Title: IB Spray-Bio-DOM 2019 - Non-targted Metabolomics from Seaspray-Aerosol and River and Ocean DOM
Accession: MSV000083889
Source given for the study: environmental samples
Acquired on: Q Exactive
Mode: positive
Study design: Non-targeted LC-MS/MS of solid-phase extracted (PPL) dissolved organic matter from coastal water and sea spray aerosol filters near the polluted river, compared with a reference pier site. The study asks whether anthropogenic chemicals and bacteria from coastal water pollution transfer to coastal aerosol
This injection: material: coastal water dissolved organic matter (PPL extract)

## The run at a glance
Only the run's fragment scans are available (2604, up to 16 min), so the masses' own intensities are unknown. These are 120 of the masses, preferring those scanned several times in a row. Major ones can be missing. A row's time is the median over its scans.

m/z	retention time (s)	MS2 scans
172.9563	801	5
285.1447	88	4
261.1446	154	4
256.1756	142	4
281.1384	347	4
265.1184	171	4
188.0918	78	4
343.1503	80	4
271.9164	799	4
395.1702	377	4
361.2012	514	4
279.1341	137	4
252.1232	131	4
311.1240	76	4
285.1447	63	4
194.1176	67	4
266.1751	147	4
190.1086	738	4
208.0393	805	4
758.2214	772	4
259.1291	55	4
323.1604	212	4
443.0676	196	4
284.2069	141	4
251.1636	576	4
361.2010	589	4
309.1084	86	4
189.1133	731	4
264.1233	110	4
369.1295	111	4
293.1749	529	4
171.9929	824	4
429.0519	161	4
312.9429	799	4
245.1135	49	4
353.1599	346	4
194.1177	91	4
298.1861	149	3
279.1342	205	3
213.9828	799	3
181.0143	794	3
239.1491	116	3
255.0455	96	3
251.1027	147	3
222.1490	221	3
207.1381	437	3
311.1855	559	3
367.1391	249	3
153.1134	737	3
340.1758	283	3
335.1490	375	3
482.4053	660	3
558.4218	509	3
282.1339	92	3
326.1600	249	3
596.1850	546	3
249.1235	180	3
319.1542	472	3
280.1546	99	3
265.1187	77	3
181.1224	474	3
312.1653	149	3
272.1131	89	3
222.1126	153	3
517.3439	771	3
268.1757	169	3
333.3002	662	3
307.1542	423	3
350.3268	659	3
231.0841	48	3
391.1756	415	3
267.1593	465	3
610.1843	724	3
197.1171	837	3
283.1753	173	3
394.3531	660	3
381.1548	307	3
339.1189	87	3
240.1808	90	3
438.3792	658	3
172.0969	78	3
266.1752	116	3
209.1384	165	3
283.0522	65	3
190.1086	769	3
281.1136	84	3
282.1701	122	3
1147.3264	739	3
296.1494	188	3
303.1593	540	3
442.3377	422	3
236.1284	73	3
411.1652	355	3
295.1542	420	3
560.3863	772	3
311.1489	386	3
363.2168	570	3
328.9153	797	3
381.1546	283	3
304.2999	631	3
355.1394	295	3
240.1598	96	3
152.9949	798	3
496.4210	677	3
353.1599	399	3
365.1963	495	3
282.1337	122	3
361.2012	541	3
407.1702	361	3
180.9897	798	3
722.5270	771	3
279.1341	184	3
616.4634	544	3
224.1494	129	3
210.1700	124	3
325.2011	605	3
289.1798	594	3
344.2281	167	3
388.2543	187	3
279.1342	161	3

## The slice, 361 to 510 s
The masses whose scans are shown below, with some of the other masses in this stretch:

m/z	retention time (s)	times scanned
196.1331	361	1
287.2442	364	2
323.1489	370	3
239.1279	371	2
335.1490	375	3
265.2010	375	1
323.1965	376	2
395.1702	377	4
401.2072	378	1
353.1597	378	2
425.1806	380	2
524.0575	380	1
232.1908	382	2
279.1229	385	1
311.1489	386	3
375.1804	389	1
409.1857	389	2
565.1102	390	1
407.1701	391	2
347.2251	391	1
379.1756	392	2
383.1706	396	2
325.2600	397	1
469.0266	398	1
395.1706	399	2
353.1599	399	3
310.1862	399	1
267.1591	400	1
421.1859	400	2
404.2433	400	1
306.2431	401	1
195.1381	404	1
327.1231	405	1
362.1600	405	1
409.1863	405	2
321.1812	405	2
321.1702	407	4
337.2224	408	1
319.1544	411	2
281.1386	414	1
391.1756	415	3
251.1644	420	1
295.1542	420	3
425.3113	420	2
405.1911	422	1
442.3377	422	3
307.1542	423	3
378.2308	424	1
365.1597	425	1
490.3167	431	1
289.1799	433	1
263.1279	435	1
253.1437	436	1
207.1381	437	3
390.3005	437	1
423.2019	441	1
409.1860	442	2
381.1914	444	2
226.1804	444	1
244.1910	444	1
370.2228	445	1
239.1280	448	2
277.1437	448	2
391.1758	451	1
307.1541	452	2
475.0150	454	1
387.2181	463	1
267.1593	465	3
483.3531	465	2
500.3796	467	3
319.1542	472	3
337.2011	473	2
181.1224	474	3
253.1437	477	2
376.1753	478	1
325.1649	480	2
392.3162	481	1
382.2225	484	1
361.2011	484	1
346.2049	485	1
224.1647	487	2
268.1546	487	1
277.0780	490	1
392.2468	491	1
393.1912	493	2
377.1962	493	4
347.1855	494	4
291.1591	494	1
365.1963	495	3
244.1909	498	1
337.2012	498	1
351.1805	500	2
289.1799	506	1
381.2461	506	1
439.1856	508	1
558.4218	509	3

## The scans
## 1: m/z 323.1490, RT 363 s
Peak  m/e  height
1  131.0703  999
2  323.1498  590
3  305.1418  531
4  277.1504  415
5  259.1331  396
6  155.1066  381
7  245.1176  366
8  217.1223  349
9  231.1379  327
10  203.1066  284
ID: C17H23O6+; most likely C17H22O6 as [M+H]+. No structure assigned. (p = 0.87).
Fragment ions:
  323.1498: C17H23O6+ (precursor)
  259.1331: C16H19O3+ loss of CH2O2 + H2O
  245.1176: C15H17O3+ loss of C2H6O3
  231.1379: C15H19O2+ loss of C2H4O4
  217.1223: C14H17O2+
  203.1066: C13H15O2+
  155.1066: C9H15O2+
  131.0703: C6H11O3+

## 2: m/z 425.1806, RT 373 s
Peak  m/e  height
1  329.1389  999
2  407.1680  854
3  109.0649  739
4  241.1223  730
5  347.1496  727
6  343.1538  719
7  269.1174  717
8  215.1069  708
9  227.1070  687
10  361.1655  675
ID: Ion formula C21H29O9+; adduct and structure open. (p = 1.00).
Fragment ions:
  361.1655: C20H25O6+ loss of CH2O2 + H2O
  347.1496: C19H23O6+ loss of C2H6O3
  343.1538: C20H23O5+
  329.1389: C19H21O5+
  241.1223: C16H17O2+
  227.1070: C15H15O2+
  215.1069: C14H15O2+
  109.0649: C7H9O+

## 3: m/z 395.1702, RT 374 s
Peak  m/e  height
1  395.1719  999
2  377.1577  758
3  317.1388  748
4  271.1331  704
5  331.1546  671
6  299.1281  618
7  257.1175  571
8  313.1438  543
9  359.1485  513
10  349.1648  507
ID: C20H27O8+; most likely C20H26O8 as [M+H]+. No structure assigned. (p = 0.95).
Fragment ions:
  395.1719: C20H27O8+ (precursor)
  359.1485: C20H23O6+ loss of 2 H2O
  349.1648: C19H25O6+ loss of CH2O2
  331.1546: C19H23O5+ loss of CH2O2 + H2O
  317.1388: C18H21O5+ loss of C2H6O3
  313.1438: C19H21O4+
  299.1281: C18H19O4+
  271.1331: C17H19O3+
  257.1175: C16H17O3+

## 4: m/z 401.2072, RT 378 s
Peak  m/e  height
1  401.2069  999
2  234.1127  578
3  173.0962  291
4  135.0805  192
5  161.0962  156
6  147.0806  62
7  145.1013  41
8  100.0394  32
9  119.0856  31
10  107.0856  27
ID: C22H29N2O5+; most likely C22H28N2O5 as [M+H]+. No structure assigned. (p = 0.84).
Chance of each structure for C22H28N2O5 [M+H]+:
  CC(Cc1ccc(OCC2CNC(=O)O2)cc1)NCC(O)COc1ccccc1 (in silico) (0.20)
  other (0.80)
Fragment ions:
  401.2069: C22H29N2O5+ (precursor)
  234.1127: C13H16NO3+
  173.0962: C12H13O+
  161.0962: C11H13O+
  147.0806: C10H11O+
  145.1013: C11H13+
  135.0805: C9H11O+
  119.0856: C9H11+
  107.0856: C8H11+
  100.0394: C4H6NO2+

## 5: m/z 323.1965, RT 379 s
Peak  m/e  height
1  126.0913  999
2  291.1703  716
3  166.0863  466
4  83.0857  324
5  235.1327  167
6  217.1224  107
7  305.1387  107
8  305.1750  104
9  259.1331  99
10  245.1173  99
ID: Tentative composition C17H27N2O4+. A better scan would help confirm this. (p = 0.84).
Fragment ions:
  291.1703: C16H23N2O3+ loss of CH4O
  259.1331: C16H19O3+
  245.1173: C15H17O3+
  235.1327: C14H19O3+ loss of C3H8N2O
  217.1224: C14H17O2+
  166.0863: C9H12NO2+
  126.0913: C7H12NO+
  83.0857: C6H11+

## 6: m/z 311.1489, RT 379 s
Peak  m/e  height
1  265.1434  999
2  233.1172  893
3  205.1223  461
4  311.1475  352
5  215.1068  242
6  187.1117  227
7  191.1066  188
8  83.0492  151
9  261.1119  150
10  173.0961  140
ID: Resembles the [M+H]+ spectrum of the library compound (COC(=O)C1=CC(O)C23OOC1CC2(C)CCC3C(C)C, m/z 297.1697); the precursor differs by +O -H2. Formula C16H22O6, [M+H]+. The scaffold is a hypothesis.
Fragment ions:
  311.1475: C16H23O6+ (precursor)
  265.1434: C15H21O4+ loss of CH2O2
  261.1119: C15H17O4+
  233.1172: C14H17O3+ loss of C2H6O3
  215.1068: C14H15O2+
  205.1223: C13H17O2+
  191.1066: C12H15O2+
  187.1117: C13H15O+
  173.0961: C12H13O+
  83.0492: C5H7O+

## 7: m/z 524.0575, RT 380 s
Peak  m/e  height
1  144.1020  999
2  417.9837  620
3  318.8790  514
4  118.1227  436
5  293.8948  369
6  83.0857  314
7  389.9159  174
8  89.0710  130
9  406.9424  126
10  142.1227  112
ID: Fragments with one fitting formula: 144.1020 C7H14NO2+, 142.1227 C8H16NO+, 118.1227 C6H16NO+, 89.0710 C3H9N2O+, 83.0857 C6H11+.

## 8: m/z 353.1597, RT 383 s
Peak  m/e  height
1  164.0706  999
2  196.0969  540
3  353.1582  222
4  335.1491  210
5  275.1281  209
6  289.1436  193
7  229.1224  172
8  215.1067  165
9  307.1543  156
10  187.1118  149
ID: C18H25O7+; most likely C18H24O7 as [M+H]+. No structure assigned. A better scan would help confirm this. (p = 0.84).
Fragment ions:
  353.1582: C18H25O7+ (precursor)
  335.1491: C18H23O6+ loss of H2O
  307.1543: C17H23O5+ loss of CH2O2
  289.1436: C17H21O4+ loss of CH2O2 + H2O
  275.1281: C16H19O4+ loss of C2H6O3
  229.1224: C15H17O2+
  215.1067: C14H15O2+
  187.1118: C13H15O+

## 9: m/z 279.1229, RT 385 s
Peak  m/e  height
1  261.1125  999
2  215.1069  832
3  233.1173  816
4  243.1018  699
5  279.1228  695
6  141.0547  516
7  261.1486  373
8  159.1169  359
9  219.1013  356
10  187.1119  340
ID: Level 3: related to the [M+H]+ ion of a known compound, CC(C(=O)O)=C1CCC2(C)CCC(=O)C(C)C2C1=O, with +O -H2 (+13.9793 Da). That gives C15H18O5 ([M+H]+). The formula is firmer than the structure.
Fragment ions:
  279.1228: C15H19O5+ (precursor)
  261.1125: C15H17O4+ loss of H2O
  243.1018: C15H15O3+ loss of 2 H2O
  233.1173: C14H17O3+ loss of CH2O2
  219.1013: C13H15O3+ loss of C2H4O2
  215.1069: C14H15O2+ loss of CH2O2 + H2O
  187.1119: C13H15O+ loss of C2H4O4
  159.1169: C12H15+

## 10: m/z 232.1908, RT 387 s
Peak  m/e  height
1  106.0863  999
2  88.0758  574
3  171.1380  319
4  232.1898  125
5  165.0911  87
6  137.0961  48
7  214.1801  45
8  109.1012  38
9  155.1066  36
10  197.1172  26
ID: Tentatively N,N-bis(2-hydroxyethyl)octanamide, CCCCCCCC(=O)N(CCO)CCO (C12H25NO3, [M+H]+). (p = 0.61). Class: Fatty Acyls.
Chance of each structure for C12H25NO3 [M+H]+:
  N,N-bis(2-hydroxyethyl)octanamide, CCCCCCCC(=O)N(CCO)CCO (0.61)
  other (0.39)
Fragment ions:
  232.1898: C12H26NO3+ (precursor)
  214.1801: C12H24NO2+ loss of H2O
  171.1380: C10H19O2+ loss of C2H7NO
  137.0961: C9H13O+
  106.0863: C4H12NO2+
  88.0758: C4H10NO+

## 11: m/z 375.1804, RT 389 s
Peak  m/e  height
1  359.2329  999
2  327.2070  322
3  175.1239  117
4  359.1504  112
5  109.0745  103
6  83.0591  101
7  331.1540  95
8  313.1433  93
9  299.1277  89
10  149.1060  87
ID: Tentative composition C21H27O6+. Some main peaks are unassigned, so the spectrum may be mixed.

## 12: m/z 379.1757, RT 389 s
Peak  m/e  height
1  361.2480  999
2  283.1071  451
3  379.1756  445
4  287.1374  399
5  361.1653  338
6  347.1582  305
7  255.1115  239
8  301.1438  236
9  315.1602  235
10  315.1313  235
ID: C20H27O7+; most likely C20H26O7 as [M+H]+. No structure assigned. (p = 0.92).
Fragment ions:
  379.1756: C20H27O7+ (precursor)
  361.1653: C20H25O6+ loss of H2O
  315.1602: C19H23O4+ loss of CH2O2 + H2O
  301.1438: C18H21O4+ loss of C2H6O3

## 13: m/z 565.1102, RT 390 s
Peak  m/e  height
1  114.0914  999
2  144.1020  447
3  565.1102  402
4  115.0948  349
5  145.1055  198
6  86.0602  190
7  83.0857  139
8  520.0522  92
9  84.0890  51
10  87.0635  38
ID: Fragments with one fitting formula: 144.1020 C7H14NO2+, 114.0914 C6H12NO+, 86.0602 C4H8NO+, 83.0857 C6H11+.

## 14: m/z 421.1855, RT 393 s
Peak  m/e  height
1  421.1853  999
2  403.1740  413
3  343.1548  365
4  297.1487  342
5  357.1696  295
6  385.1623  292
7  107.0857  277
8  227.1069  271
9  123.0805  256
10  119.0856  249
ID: C22H29O8+; most likely C22H28O8 as [M+H]+. No structure assigned. (p = 0.89).
Fragment ions:
  421.1853: C22H29O8+ (precursor)
  403.1740: C22H27O7+ loss of H2O
  357.1696: C21H25O5+ loss of CH2O2 + H2O
  343.1548: C20H23O5+ loss of C2H6O3
  297.1487: C19H21O3+
  227.1069: C15H15O2+
  123.0805: C8H11O+
  119.0856: C9H11+
  107.0857: C8H11+

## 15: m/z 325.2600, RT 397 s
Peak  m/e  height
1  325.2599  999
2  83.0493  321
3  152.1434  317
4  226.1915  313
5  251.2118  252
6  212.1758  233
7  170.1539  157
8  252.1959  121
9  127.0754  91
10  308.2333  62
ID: Tentative composition C17H33N4O2+. (p = 0.67).
Fragment ions:
  325.2599: C17H33N4O2+ (precursor)
  308.2333: C17H30N3O2+ loss of NH3
  252.1959: C15H26NO2+ loss of C2H7N3
  251.2118: C15H27N2O+ loss of C2H6N2O
  226.1915: C12H24N3O+ loss of C5H9NO
  212.1758: C11H22N3O+
  170.1539: C10H20NO+
  152.1434: C10H18N+
  127.0754: C7H11O2+
  83.0493: C5H7O+

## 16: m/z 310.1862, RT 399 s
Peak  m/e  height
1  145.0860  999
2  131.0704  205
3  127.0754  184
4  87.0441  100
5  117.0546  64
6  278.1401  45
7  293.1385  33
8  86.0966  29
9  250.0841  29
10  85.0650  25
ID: C13H28NO7+; most likely C13H24O7 as [M+NH4]+. No structure assigned. (p = 0.95).
Fragment ions:
  145.0860: C7H13O3+
  131.0704: C6H11O3+
  127.0754: C7H11O2+
  117.0546: C5H9O3+
  87.0441: C4H7O2+

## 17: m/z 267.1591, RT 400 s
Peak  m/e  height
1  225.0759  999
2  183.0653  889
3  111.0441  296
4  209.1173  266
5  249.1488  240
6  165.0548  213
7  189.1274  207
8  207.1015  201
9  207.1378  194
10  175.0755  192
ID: Ion formula C15H23O4+; adduct and structure open. A better scan would help confirm this. (p = 0.98).
Fragment ions:
  249.1488: C15H21O3+ loss of H2O
  209.1173: C12H17O3+ loss of C3H6O
  207.1378: C13H19O2+ loss of C2H4O2
  207.1015: C12H15O3+ loss of C3H8O
  189.1274: C13H17O+ loss of C2H6O3
  183.0653: C9H11O4+ loss of C6H12
  165.0548: C9H9O3+
  111.0441: C6H7O2+

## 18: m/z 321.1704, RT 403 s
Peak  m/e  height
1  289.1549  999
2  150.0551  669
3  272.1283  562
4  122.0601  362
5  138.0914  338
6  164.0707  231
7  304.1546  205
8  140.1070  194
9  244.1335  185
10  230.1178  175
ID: Reads as calcium adduct ion (CaC12H29N2O5+). (p = 0.59)

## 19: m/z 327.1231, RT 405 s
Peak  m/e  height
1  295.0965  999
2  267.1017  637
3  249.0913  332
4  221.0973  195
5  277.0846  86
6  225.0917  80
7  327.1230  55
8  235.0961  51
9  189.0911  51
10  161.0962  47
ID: Ion formula C19H19O5+; adduct and structure open. (p = 1.00).
Fragment ions:
  327.1230: C19H19O5+ (precursor)
  295.0965: C18H15O4+ loss of CH4O
  267.1017: C17H15O3+ loss of C2H4O2
  249.0913: C17H13O2+ loss of C2H6O3
  235.0961: C13H15O4+ loss of C6H4O
  225.0917: C15H13O2+
  189.0911: C12H13O2+
  161.0962: C11H13O+

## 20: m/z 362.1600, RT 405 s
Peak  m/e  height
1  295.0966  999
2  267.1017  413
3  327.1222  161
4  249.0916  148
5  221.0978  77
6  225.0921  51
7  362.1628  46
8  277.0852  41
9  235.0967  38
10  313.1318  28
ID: C19H24NO6+; most likely C19H20O6 as [M+NH4]+. No structure assigned. (p = 0.97).
Fragment ions:
  362.1628: C19H24NO6+ (precursor)
  327.1222: C19H19O5+ loss of H2O + NH3
  295.0966: C18H15O4+
  277.0852: C18H13O3+
  267.1017: C17H15O3+
  249.0916: C17H13O2+
  225.0921: C15H13O2+

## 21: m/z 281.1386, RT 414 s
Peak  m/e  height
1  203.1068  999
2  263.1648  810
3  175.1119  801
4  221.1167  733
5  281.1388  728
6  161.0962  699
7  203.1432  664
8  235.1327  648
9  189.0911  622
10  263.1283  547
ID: C15H21O5+; most likely C15H20O5 as [M+H]+. No structure assigned. A better scan would help confirm this. (p = 0.81).
Fragment ions:
  281.1388: C15H21O5+ (precursor)
  263.1283: C15H19O4+ loss of H2O
  235.1327: C14H19O3+ loss of CH2O2
  221.1167: C13H17O3+ loss of C2H4O2
  203.1432: C14H19O+ loss of CH2O4
  203.1068: C13H15O2+ loss of C2H6O3
  189.0911: C12H13O2+ loss of C3H8O3
  175.1119: C12H15O+
  161.0962: C11H13O+

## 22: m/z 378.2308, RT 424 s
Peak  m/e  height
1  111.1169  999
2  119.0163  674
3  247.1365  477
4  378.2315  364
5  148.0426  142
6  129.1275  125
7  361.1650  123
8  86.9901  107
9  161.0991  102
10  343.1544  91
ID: Tentative composition C18H36NO5S+. (p = 0.53).
Fragment ions:
  378.2315: C18H36NO5S+ (precursor)
  247.1365: C12H23O3S+
  161.0991: C8H17OS+
  148.0426: C5H10NO2S+
  129.1275: C8H17O+
  119.0163: C4H7O2S+
  111.1169: C8H15+
  86.9901: C3H3OS+

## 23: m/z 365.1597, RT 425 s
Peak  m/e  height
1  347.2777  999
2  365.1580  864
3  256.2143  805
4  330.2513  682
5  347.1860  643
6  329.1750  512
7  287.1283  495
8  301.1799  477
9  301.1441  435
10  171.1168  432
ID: Tentative composition C19H25O7+. (p = 0.85).
Fragment ions:
  365.1580: C19H25O7+ (precursor)
  301.1441: C18H21O4+ loss of CH2O2 + H2O
  287.1283: C17H19O4+ loss of C2H6O3
  171.1168: C13H15+

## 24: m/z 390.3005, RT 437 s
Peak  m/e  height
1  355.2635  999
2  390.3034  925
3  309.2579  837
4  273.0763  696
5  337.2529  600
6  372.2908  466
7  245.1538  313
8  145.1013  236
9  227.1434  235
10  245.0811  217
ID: Neutral losses: H2O to 372.2908, H2O + NH3 to 355.2635. Fragments with one fitting formula: 145.1013 C11H13+.

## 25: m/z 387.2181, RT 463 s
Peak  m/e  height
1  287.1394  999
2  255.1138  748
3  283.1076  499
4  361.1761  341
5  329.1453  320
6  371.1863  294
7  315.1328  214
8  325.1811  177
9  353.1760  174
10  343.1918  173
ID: Unknown.

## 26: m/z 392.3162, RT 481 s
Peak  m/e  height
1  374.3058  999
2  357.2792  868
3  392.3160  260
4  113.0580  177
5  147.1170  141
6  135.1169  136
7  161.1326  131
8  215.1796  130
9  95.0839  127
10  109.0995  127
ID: Tentatively CC(CCC(=O)O)C1CCC2C3C(O)CC4CC(N)CCC4(C)C3CCC12C or a related isomer (C24H41NO3, [M+H]+). (p = 0.51). Class: Steroids and steroid derivatives.
Chance of each structure for C24H41NO3 [M+H]+:
  CC(CCC(=O)O)C1CCC2C3C(O)CC4CC(N)CCC4(C)C3CCC12C (0.12)
  CC(CCC(=O)O)C1CCC2C3CCC4CC(N)CCC4(C)C3CC(O)C12C (0.08)
  other (0.80)
Fragment ions:
  392.3160: C24H42NO3+ (precursor)
  374.3058: C24H40NO2+ loss of H2O
  357.2792: C24H37O2+ loss of H2O + NH3
  215.1796: C16H23+
  161.1326: C12H17+
  147.1170: C11H15+
  135.1169: C10H15+

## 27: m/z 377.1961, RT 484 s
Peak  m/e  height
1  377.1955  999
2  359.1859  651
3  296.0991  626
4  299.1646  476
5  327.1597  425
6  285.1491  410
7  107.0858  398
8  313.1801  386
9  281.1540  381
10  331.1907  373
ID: C21H29O6+; most likely C21H28O6 as [M+H]+. No structure assigned. (p = 0.83).
Fragment ions:
  377.1955: C21H29O6+ (precursor)
  359.1859: C21H27O5+ loss of H2O
  331.1907: C20H27O4+ loss of CH2O2
  327.1597: C20H23O4+
  313.1801: C20H25O3+ loss of CH2O2 + H2O
  299.1646: C19H23O3+ loss of C2H6O3
  285.1491: C18H21O3+ loss of C3H8O3
  281.1540: C19H21O2+
  107.0858: C8H11+

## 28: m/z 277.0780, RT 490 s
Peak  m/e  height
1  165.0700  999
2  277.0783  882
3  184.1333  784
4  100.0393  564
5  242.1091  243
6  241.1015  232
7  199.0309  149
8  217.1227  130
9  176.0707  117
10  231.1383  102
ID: Tentative composition C19H14Cl+.

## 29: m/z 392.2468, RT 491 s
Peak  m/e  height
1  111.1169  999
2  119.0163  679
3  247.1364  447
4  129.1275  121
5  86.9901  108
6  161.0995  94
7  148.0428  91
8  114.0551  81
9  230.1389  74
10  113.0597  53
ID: Ranked ion formulas (unconfirmed): C19H38NO5S+ 0.83. If right, neutral C19H37NO5S, [M+H]+. If C19H38NO5S+: fragments: 247.1364 C12H23O3S+, 230.1389 C11H20NO4+, 161.0995 C8H17OS+, 148.0428 C5H10NO2S+, 129.1275 C8H17O+, 119.0163 C4H7O2S+, 114.0551 C5H8NO2+, 113.0597 C6H9O2+, 111.1169 C8H15+, 86.9901 C3H3OS+.

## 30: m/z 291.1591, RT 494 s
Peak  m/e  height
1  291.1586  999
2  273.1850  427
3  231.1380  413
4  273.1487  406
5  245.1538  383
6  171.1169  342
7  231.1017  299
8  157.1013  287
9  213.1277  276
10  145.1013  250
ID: Ion formula C17H23O4+; adduct and structure open. (p = 0.99).
Fragment ions:
  291.1586: C17H23O4+ (precursor)
  273.1487: C17H21O3+ loss of H2O
  245.1538: C16H21O2+ loss of CH2O2
  231.1380: C15H19O2+ loss of C2H4O2
  231.1017: C14H15O3+ loss of C3H8O
  213.1277: C15H17O+ loss of C2H6O3
  171.1169: C13H15+
  157.1013: C12H13+
  145.1013: C11H13+

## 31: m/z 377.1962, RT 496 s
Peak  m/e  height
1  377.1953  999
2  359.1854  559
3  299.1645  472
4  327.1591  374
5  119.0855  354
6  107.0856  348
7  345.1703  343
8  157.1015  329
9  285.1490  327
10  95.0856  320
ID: Ion formula C21H29O6+; adduct and structure open. (p = 1.00). Class: Prenol lipids.
Fragment ions:
  377.1953: C21H29O6+ (precursor)
  359.1854: C21H27O5+ loss of H2O
  345.1703: C20H25O5+ loss of CH4O
  327.1591: C20H23O4+
  299.1645: C19H23O3+ loss of C2H6O3
  285.1490: C18H21O3+ loss of C3H8O3
  157.1015: C12H13+
  119.0855: C9H11+
  107.0856: C8H11+
  95.0856: C7H11+

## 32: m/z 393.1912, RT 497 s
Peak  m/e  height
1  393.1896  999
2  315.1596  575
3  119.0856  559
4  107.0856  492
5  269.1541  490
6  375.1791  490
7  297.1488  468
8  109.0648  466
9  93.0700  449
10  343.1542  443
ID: C21H29O7+; most likely C21H28O7 as [M+H]+. No structure assigned. (p = 0.86).
Fragment ions:
  393.1896: C21H29O7+ (precursor)
  375.1791: C21H27O6+ loss of H2O
  343.1542: C20H23O5+
  315.1596: C19H23O4+ loss of C2H6O3
  297.1488: C19H21O3+
  269.1541: C18H21O2+
  119.0856: C9H11+
  109.0648: C7H9O+
  107.0856: C8H11+
  93.0700: C7H9+

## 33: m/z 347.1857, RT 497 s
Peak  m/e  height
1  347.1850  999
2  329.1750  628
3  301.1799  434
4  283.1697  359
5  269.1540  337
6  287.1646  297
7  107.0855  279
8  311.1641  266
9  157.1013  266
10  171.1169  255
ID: Ion formula C20H27O5+; adduct and structure open. (p = 1.00).
Fragment ions:
  347.1850: C20H27O5+ (precursor)
  329.1750: C20H25O4+ loss of H2O
  311.1641: C20H23O3+ loss of 2 H2O
  301.1799: C19H25O3+ loss of CH2O2
  287.1646: C18H23O3+ loss of C2H4O2
  283.1697: C19H23O2+ loss of CH2O2 + H2O
  269.1540: C18H21O2+ loss of C2H6O3
  171.1169: C13H15+
  157.1013: C12H13+
  107.0855: C8H11+

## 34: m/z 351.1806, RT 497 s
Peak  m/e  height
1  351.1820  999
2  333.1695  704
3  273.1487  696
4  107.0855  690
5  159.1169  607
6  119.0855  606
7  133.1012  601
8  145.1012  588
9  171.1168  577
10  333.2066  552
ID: C19H27O6+; most likely C19H26O6 as [M+H]+. No structure assigned. (p = 0.88).
Fragment ions:
  351.1820: C19H27O6+ (precursor)
  333.1695: C19H25O5+ loss of H2O
  273.1487: C17H21O3+ loss of C2H6O3
  171.1168: C13H15+
  159.1169: C12H15+
  145.1012: C11H13+
  133.1012: C10H13+
  119.0855: C9H11+
  107.0855: C8H11+

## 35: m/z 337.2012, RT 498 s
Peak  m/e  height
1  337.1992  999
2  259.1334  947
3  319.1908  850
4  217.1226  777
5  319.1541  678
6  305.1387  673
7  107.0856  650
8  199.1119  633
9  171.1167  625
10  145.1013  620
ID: Tentative composition C19H29O5+. (p = 0.72).
Fragment ions:
  337.1992: C19H29O5+ (precursor)
  319.1908: C19H27O4+ loss of H2O
  259.1334: C16H19O3+
  217.1226: C14H17O2+
  171.1167: C13H15+
  145.1013: C11H13+
  107.0856: C8H11+

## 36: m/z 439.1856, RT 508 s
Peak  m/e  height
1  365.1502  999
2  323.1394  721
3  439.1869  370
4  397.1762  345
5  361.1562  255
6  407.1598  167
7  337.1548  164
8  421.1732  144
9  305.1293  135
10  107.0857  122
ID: C24H27N2O6+; most likely C24H26N2O6 as [M+H]+. No structure assigned. (p = 0.90).
Fragment ions:
  439.1869: C24H27N2O6+ (precursor)
  407.1598: C23H23N2O5+ loss of CH4O
  397.1762: C22H25N2O5+ loss of C2H2O
  365.1502: C21H21N2O4+ loss of C3H6O2
  361.1562: C22H21N2O3+ loss of C2H6O3
  337.1548: C20H21N2O3+
  323.1394: C19H19N2O3+
  305.1293: C19H17N2O2+
  107.0857: C8H11+

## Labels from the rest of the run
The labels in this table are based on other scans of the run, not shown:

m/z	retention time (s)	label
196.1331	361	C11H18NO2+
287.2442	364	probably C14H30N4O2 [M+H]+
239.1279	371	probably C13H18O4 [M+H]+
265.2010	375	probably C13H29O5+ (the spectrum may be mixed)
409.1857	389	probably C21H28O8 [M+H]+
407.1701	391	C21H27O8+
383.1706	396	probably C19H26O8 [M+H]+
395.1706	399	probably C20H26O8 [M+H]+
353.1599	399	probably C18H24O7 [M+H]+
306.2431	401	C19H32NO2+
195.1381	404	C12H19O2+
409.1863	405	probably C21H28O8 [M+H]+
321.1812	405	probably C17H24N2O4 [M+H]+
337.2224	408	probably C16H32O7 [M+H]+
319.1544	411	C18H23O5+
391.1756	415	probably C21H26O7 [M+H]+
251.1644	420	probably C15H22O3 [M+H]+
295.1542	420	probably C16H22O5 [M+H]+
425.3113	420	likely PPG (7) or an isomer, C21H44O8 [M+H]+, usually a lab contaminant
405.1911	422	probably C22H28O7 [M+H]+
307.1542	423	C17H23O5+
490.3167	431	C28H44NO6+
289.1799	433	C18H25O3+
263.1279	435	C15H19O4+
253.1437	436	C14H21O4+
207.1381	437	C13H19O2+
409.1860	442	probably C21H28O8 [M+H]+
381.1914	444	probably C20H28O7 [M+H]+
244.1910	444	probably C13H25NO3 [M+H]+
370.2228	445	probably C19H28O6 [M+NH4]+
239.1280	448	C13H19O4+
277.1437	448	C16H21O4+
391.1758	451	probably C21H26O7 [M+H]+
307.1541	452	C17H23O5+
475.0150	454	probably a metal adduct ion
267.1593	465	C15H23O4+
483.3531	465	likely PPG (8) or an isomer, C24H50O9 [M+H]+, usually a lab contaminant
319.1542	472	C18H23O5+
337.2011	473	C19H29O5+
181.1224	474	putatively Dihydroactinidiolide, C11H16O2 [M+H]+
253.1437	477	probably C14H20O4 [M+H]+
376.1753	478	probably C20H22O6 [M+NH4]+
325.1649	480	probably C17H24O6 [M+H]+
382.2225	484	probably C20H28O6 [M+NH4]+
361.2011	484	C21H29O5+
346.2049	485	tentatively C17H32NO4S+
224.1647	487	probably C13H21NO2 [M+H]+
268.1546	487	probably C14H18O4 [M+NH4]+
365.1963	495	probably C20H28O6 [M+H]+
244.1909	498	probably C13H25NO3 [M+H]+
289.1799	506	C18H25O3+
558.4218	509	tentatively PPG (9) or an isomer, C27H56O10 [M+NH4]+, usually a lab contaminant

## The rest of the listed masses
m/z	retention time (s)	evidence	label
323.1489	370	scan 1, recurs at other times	probably C17H22O6 [M+H]+ (perhaps background, or a peak's tail)
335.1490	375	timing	probably [M+H-H2O]+ of the molecule that gives 353.1597 (C18H24O7)
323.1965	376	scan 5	tentatively C17H27N2O4+
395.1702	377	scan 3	probably C20H26O8 [M+H]+
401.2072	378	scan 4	probably C22H28N2O5 [M+H]+
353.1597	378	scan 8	probably C18H24O7 [M+H]+
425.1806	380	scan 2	C21H29O9+
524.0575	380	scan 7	no label
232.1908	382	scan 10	tentatively N,N-bis(2-hydroxyethyl)octanamide, C12H25NO3 [M+H]+, usually a lab contaminant
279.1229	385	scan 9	probably C15H18O5 [M+H]+
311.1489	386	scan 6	probably C16H22O6 [M+H]+
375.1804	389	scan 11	tentatively C21H27O6+ (the spectrum may be mixed)
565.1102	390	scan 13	no label
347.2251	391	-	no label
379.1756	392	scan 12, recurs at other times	probably C20H26O7 [M+H]+ (perhaps background, or a peak's tail)
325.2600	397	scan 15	tentatively C17H33N4O2+
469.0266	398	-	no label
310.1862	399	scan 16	probably C13H24O7 [M+NH4]+
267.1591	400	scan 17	probably C15H23O4+
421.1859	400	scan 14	probably C22H28O8 [M+H]+
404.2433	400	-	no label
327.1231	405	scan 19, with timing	probably [M+H-H2O]+ of the molecule that gives 362.1600 (C19H20O6)
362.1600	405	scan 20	probably C19H20O6 [M+NH4]+
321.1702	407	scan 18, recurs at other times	probably a calcium adduct ion (perhaps background, or a peak's tail)
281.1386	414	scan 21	probably C15H20O5 [M+H]+
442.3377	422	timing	probably [M+NH4]+ of the molecule that gives 425.3113 (likely PPG (7) or an isomer), usually a lab contaminant
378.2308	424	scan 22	tentatively C18H36NO5S+
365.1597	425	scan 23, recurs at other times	tentatively C19H25O7+ (perhaps background, or a peak's tail)
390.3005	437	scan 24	no label
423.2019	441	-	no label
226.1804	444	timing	probably [M+H-H2O]+ of the molecule that gives 244.1910 (C13H25NO3)
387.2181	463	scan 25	no label
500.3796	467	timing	probably [M+NH4]+ of the molecule that gives 483.3531 (likely PPG (8) or an isomer), usually a lab contaminant
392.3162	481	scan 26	tentatively CC(CCC(=O)O)C1CCC2C3C(O)CC4CC(N)CCC4(C)C3CCC12C or an isomer, C24H41NO3 [M+H]+
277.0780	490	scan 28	tentatively C19H14Cl+
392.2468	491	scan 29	no label
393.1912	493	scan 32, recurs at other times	probably C21H28O7 [M+H]+ (perhaps background, or a peak's tail)
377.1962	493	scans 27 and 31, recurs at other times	probably C21H28O6 [M+H]+ (perhaps background, or a peak's tail)
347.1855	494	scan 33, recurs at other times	C20H27O5+ (perhaps background, or a peak's tail)
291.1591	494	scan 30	C17H23O4+
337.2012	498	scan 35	tentatively C19H29O5+
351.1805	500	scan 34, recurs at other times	probably C19H26O6 [M+H]+ (perhaps background, or a peak's tail)
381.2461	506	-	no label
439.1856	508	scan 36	probably C24H26N2O6 [M+H]+

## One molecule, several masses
- At 378 s, 2 masses probably come from one molecule, C18H24O7: 353.1597 [M+H]+ and 335.1490 [M+H-H2O]+.
- At 405 s, 2 masses probably come from one molecule, C19H20O6: 362.1600 [M+NH4]+ and 327.1231 [M+H-H2O]+.
- At 420 s, 2 masses probably come from one molecule, likely PPG (7) or an isomer (C21H44O8), usually a lab contaminant: 425.3113 [M+H]+ and 442.3377 [M+NH4]+.
- At 444 s, 2 masses probably come from one molecule, C13H25NO3: 244.1910 [M+H]+ and 226.1804 [M+H-H2O]+.
- At 465 s, 2 masses probably come from one molecule, likely PPG (8) or an isomer (C24H50O9), usually a lab contaminant: 483.3531 [M+H]+ and 500.3796 [M+NH4]+.